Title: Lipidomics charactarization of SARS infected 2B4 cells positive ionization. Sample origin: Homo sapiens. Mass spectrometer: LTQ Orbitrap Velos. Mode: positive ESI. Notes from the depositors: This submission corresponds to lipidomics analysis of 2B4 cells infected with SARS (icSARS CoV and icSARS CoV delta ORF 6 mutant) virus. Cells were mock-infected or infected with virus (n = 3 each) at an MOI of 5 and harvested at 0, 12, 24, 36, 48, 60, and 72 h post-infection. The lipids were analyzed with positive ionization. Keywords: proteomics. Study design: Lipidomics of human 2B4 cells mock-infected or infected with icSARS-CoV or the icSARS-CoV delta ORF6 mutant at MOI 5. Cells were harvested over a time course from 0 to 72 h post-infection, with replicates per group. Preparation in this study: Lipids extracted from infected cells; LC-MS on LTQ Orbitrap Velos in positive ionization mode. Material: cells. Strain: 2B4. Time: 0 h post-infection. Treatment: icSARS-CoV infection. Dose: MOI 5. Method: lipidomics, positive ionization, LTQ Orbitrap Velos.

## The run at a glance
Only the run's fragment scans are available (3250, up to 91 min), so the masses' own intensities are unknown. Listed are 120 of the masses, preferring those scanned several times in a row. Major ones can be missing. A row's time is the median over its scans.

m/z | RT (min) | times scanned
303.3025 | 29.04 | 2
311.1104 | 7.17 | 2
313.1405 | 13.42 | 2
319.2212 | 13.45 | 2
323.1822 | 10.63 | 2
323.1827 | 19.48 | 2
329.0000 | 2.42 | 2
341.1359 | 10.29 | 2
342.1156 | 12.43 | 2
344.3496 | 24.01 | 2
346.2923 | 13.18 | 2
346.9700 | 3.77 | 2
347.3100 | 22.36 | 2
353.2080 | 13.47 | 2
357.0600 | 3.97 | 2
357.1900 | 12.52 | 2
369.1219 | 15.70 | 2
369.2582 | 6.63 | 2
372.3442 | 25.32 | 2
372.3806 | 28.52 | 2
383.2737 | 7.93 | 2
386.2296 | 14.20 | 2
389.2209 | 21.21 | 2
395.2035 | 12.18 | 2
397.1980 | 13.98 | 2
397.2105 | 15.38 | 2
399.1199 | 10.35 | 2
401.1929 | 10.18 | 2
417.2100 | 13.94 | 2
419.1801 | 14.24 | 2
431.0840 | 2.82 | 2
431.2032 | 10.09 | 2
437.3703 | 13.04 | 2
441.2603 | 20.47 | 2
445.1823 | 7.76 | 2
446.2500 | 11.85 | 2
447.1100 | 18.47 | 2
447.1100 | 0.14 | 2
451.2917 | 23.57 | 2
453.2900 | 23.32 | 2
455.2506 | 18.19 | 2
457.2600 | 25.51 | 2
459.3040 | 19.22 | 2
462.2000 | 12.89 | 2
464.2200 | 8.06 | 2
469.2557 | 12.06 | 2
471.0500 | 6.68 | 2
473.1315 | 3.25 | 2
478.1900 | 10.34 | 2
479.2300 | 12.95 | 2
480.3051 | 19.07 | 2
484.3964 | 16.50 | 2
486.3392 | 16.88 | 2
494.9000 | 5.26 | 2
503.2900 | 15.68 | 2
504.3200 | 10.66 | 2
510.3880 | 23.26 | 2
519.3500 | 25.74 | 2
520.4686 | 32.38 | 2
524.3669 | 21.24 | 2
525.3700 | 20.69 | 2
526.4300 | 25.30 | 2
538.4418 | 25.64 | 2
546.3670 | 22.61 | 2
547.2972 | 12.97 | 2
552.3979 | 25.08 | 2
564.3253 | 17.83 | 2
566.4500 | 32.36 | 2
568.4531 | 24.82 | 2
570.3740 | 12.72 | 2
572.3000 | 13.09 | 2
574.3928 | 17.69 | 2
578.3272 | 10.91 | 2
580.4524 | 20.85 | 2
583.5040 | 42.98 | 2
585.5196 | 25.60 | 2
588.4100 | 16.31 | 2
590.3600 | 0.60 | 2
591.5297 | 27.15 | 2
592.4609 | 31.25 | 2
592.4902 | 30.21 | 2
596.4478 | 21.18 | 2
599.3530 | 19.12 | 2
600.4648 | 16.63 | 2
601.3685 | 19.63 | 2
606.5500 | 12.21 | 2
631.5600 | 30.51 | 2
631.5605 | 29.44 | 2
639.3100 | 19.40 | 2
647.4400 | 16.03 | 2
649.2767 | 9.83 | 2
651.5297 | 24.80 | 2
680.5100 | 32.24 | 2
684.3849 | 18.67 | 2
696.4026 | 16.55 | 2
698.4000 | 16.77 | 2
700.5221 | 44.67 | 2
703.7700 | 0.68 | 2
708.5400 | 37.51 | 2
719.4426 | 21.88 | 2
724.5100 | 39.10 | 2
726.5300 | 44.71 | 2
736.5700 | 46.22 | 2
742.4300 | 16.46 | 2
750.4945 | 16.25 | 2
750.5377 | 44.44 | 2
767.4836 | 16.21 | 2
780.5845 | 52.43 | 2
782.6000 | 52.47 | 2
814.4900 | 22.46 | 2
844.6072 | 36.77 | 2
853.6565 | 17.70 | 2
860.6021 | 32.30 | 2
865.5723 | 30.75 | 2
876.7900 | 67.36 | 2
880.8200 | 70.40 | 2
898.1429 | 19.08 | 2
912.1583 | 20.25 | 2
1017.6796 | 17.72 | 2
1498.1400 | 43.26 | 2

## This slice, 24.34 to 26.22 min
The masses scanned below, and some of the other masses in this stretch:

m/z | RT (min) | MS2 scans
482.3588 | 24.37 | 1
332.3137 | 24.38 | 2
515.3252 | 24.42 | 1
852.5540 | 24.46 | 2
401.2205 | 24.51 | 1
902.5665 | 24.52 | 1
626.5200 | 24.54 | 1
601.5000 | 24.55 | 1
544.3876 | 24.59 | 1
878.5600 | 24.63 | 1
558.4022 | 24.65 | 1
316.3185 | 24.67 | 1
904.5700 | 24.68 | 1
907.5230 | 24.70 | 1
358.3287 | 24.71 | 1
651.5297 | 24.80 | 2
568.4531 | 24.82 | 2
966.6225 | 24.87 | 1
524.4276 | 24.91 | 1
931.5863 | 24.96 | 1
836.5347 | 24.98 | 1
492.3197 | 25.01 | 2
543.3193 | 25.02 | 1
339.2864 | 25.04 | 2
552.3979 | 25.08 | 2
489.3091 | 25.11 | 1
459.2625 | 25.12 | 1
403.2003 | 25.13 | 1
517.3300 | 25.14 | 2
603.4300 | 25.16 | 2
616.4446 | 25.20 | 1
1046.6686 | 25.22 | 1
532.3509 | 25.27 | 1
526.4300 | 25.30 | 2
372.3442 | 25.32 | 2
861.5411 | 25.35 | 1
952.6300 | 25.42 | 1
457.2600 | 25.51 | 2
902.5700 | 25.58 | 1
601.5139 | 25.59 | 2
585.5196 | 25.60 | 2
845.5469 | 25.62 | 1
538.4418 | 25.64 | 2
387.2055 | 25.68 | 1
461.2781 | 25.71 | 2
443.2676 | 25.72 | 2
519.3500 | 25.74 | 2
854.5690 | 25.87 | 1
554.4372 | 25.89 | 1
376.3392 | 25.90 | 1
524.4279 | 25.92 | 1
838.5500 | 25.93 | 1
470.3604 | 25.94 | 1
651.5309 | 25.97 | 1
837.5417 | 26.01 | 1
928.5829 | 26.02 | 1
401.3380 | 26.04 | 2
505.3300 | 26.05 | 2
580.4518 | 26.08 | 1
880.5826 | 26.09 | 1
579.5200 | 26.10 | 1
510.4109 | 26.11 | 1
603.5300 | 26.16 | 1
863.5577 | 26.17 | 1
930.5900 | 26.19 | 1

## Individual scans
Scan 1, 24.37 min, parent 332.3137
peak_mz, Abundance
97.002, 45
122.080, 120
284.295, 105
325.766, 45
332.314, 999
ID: Ion formula probably C19H42NO3+.

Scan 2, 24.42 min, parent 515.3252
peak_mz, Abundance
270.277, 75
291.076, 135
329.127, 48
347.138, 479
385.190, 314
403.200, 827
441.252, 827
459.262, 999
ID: Ion formula probably C31H48O4P+.
Fragment ions:
- 291.076 C15H16O4P+
- 329.127 C19H22O3P+ (loss of C12H26O)
- 347.138 C19H24O4P+ (loss of C12H24)
- 385.190 C23H30O3P+ (loss of C8H18O)
- 403.200 C23H32O4P+ (loss of C8H16)
- 441.252 C27H38O3P+ (loss of C4H10O)
- 459.262 C27H40O4P+ (loss of C4H8)

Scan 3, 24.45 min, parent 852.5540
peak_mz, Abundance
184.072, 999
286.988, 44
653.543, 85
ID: Ion formula probably C43H83NO13P+. This scan alone may not settle the call.
Fragment ions:
- 184.072 C5H15NO4P+
- 653.543 C36H78O7P+ (loss of C7H5NO6)

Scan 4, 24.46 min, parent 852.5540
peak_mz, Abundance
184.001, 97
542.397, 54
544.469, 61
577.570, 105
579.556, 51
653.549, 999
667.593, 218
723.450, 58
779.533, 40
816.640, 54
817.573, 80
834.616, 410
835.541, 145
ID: Ion formula probably C43H83NO13P+. This scan alone may not settle the call.
Fragment ions:
- 544.469 C35H62NO3+
- 577.570 C42H73+

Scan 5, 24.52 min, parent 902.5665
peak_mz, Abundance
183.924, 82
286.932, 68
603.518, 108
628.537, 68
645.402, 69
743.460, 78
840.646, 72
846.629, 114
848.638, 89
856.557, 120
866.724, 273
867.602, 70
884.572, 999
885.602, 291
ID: Ion formula probably C47H85NO13P+. This ion alone may not settle the call.

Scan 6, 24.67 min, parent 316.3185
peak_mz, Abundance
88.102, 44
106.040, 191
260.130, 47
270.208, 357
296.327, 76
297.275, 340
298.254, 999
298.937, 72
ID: Ion formula probably C19H42NO2+. This scan alone may not settle the call.

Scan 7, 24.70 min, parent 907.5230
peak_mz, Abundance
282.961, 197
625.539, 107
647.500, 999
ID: C47H81NaO13P+; most likely C47H81O13P as [M+Na]+. No structure assigned. This scan alone may not settle the call.

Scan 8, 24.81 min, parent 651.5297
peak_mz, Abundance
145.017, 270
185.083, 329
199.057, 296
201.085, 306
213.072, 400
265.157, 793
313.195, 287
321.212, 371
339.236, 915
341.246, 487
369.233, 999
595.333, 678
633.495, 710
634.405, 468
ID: The ion is C43H71O4+. This scan alone may not settle the call. Much of the strong signal is not assigned to this ion.

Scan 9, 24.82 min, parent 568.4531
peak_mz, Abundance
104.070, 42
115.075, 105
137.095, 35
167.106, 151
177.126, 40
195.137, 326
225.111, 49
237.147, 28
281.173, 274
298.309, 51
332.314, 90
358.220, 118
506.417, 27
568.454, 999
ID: The ion is C33H62NO6+.
Fragment ions:
- 104.070 C4H10NO2+
- 115.075 C6H11O2+
- 137.095 C9H13O+
- 167.106 C10H15O2+
- 177.126 C12H17O+
- 195.137 C12H19O2+
- 225.111 C12H17O4+
- 237.147 C14H21O3+
- 281.173 C16H25O4+
- 298.309 C19H40NO+
- 332.314 C19H42NO3+
- 358.220 C18H32NO6+
- 506.417 C31H56NO4+ (loss of C2H6O2)
- 568.454 C33H62NO6+ precursor

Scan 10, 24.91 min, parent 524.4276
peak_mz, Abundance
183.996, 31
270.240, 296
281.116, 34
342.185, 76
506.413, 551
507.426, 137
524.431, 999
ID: Ion formula probably C31H58NO5+. This scan alone may not settle the call.

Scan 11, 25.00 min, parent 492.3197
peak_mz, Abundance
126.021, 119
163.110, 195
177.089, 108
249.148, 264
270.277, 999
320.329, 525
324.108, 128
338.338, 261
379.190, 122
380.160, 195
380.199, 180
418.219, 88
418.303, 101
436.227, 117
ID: Ion formula probably C28H47NO4P+. This ion alone may not settle the call.
Fragment ions:
- 163.110 C11H15O+
- 270.277 C17H36NO+
- 320.329 C22H42N+ (loss of C6H5O4P)
- 338.338 C22H44NO+ (loss of C6H3O3P)
- 379.190 C20H30NO4P+•

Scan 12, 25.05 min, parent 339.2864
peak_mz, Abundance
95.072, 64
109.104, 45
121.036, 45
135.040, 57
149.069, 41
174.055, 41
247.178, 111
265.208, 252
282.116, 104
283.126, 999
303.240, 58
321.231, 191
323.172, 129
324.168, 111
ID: Ion formula probably C21H39O3+. This scan alone may not settle the call. Much of the strong signal is not assigned to this ion.

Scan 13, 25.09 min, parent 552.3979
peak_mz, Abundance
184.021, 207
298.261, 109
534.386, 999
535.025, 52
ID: Ion formula probably C30H54N3O6+.
Fragment ions:
- 534.386 C30H52N3O5+ (loss of H2O)

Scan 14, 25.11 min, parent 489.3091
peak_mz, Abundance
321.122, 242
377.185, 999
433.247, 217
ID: C29H46O4P+; most likely C29H45O4P as [M+H]+. No structure assigned.
Ranked candidates for C29H45O4P [M+H]+:
- 24% bis(2,4-ditert-butylphenyl) methyl phosphate, COP(=O)(Oc1ccc(C(C)(C)C)cc1C(C)(C)C)Oc1ccc(C(C)(C)C)cc1C(C)(C)C
- 76% other
Fragment ions:
- 321.122 C17H22O4P+ (loss of C12H24)
- 377.185 C21H30O4P+ (loss of C8H16)
- 433.247 C25H38O4P+ (loss of C4H8)

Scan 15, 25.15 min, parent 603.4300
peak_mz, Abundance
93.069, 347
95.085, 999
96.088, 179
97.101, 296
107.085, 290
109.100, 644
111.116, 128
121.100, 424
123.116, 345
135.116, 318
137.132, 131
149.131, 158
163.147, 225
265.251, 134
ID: Small ions: 163.147 C12H19+, 149.131 C11H17+, 137.132 C10H17+, 135.116 C10H15+, 123.116 C9H15+, 121.100 C9H13+, 111.116 C8H15+, 109.100 C8H13+, 107.085 C8H11+, 97.101 C7H13+, 95.085 C7H11+, 93.069 C7H9+.

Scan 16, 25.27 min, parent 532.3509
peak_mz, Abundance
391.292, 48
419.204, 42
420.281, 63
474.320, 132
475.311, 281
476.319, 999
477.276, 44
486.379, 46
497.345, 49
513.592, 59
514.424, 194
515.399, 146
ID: Ion formula probably C31H51NO4P+. This ion alone may not settle the call. Much of the strong signal is not assigned to this ion.

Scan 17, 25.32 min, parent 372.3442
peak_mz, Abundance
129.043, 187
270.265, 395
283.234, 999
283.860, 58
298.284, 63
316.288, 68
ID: Ion formula probably C22H46NO3+. This scan alone may not settle the call. Much of the strong signal is not assigned to this ion.

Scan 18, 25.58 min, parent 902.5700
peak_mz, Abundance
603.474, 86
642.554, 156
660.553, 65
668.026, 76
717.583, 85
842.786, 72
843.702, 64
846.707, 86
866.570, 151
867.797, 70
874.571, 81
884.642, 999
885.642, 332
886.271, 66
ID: Ion formula probably C47H85NO13P+. This scan alone may not settle the call.

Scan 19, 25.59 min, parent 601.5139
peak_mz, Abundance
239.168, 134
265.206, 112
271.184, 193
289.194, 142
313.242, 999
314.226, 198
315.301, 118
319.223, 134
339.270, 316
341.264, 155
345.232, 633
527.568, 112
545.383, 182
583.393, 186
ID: Ion formula probably C39H69O4+. This scan alone may not settle the call. Much of the strong signal is not assigned to this ion.

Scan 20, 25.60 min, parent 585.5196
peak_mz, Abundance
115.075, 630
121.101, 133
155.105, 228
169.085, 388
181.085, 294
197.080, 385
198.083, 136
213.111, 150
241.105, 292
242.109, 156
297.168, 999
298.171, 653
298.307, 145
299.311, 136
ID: Small ions: 121.101 C9H13+.

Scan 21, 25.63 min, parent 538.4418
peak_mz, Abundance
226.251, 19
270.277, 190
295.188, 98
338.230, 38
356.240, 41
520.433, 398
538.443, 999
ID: Ion formula probably C32H60NO5+.
Fragment ions:
- 226.251 C15H32N+
- 270.277 C17H36NO+
- 295.188 C17H27O4+
- 338.230 C19H32NO4+
- 356.240 C19H34NO5+ (loss of C13H26)
- 520.433 C32H58NO4+ (loss of H2O)
- 538.443 C32H60NO5+ precursor

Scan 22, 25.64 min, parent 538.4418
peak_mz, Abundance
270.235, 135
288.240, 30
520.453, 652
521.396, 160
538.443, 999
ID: Ion formula probably C32H60NO5+. This scan alone may not settle the call.

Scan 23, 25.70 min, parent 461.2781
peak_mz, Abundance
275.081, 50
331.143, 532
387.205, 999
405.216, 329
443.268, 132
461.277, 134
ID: Mass differences fit H2O to 443.268, C4H8 to 405.216. Formula candidates: C27H42O4P+, score 0.55; C29H37N2O3+, score 0.30. Top candidate: [M+H]+ of C27H41O4P. Assuming C27H42O4P+: fragment formulas: 443.268 C27H40O3P+, 405.216 C23H34O4P+, 387.205 C23H32O3P+, 331.143 C19H24O3P+, 275.081 C15H16O3P+.

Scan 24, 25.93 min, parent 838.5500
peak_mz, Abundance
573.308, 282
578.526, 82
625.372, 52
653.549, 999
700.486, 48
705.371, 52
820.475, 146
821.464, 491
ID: PS 40:5, C46H80NO10P, [M+H]+; phosphatidylserine by its class-specific fragments. Only the total of carbons and double bonds is known.
Fragment ions:
- 653.549 C43H73O4+ (loss of C3H8NO6P)

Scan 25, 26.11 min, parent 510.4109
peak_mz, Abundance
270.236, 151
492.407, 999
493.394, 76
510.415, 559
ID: Ion formula probably C30H56NO5+. This scan alone may not settle the call.

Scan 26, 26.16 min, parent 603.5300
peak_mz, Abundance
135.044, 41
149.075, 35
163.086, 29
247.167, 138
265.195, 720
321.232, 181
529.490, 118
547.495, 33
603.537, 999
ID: Formula candidates: C34H71N2O6+, score 0.08.

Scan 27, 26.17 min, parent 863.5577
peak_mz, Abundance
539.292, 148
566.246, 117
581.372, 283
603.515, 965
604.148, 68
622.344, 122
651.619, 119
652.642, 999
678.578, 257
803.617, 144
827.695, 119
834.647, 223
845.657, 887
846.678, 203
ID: Ion formula probably C45H84O13P+. This scan alone may not settle the call.

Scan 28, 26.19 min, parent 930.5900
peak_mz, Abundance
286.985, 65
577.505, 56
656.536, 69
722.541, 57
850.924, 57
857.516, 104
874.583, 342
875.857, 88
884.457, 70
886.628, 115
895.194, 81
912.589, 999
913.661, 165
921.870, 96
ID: Ion formula probably C49H87NO13P+. What was isolated is the M+2 isotope of that ion.

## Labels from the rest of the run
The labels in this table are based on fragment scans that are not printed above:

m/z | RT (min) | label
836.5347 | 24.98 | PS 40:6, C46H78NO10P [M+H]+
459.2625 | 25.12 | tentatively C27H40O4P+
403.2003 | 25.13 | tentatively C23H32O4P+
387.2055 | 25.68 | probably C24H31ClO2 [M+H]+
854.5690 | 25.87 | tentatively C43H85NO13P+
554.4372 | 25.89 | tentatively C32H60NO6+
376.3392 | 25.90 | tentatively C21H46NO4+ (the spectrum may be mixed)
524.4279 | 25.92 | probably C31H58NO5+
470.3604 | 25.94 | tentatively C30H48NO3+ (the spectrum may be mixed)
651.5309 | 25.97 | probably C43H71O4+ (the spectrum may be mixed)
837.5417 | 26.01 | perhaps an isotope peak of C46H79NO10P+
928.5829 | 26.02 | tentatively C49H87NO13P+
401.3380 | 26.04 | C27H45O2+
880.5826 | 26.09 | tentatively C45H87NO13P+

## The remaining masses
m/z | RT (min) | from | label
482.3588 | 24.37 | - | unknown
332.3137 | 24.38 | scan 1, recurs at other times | tentatively C19H42NO3+ (perhaps background, or a peak's tail)
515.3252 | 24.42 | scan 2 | tentatively C31H48O4P+
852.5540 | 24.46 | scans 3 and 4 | tentatively C43H83NO13P+
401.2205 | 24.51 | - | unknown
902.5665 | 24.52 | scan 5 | tentatively C47H85NO13P+
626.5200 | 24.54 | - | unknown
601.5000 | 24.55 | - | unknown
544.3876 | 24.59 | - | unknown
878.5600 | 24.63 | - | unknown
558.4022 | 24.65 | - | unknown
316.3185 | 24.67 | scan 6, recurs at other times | tentatively C19H42NO2+ (perhaps background, or a peak's tail)
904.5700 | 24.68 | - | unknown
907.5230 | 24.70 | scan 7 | probably C47H81O13P [M+Na]+
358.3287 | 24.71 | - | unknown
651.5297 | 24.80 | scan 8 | probably C43H71O4+ (the spectrum may be mixed)
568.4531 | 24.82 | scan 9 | C33H62NO6+
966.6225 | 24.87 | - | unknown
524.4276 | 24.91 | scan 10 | tentatively C31H58NO5+
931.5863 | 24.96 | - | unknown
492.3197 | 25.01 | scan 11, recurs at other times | tentatively C28H47NO4P+ (perhaps background, or a peak's tail)
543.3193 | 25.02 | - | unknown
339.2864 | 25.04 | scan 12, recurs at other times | tentatively C21H39O3+ (the spectrum may be mixed) (perhaps background, or a peak's tail)
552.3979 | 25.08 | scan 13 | tentatively C30H54N3O6+
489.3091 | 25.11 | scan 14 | probably C29H45O4P [M+H]+
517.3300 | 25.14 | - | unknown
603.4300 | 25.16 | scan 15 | unknown
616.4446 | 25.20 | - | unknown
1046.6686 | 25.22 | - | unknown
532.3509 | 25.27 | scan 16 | tentatively C31H51NO4P+ (the spectrum may be mixed)
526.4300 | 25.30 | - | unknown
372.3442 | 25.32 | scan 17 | tentatively C22H46NO3+ (the spectrum may be mixed)
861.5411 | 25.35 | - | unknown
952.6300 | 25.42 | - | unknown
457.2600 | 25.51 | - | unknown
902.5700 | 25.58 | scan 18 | tentatively C47H85NO13P+
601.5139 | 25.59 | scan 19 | tentatively C39H69O4+ (the spectrum may be mixed)
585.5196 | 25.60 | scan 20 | unknown
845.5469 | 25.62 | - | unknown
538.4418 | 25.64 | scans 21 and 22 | tentatively C32H60NO5+
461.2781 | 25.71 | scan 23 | unknown
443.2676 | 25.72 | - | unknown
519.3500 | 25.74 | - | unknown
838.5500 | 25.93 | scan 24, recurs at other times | PS 40:5, C46H80NO10P [M+H]+ (perhaps background, or a peak's tail)
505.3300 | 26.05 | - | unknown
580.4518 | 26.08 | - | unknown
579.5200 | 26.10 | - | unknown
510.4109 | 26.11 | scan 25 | tentatively C30H56NO5+
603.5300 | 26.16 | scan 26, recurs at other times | unknown (perhaps background, or a peak's tail)
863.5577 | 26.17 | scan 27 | tentatively C45H84O13P+
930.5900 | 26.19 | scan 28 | perhaps an isotope peak of C49H87NO13P+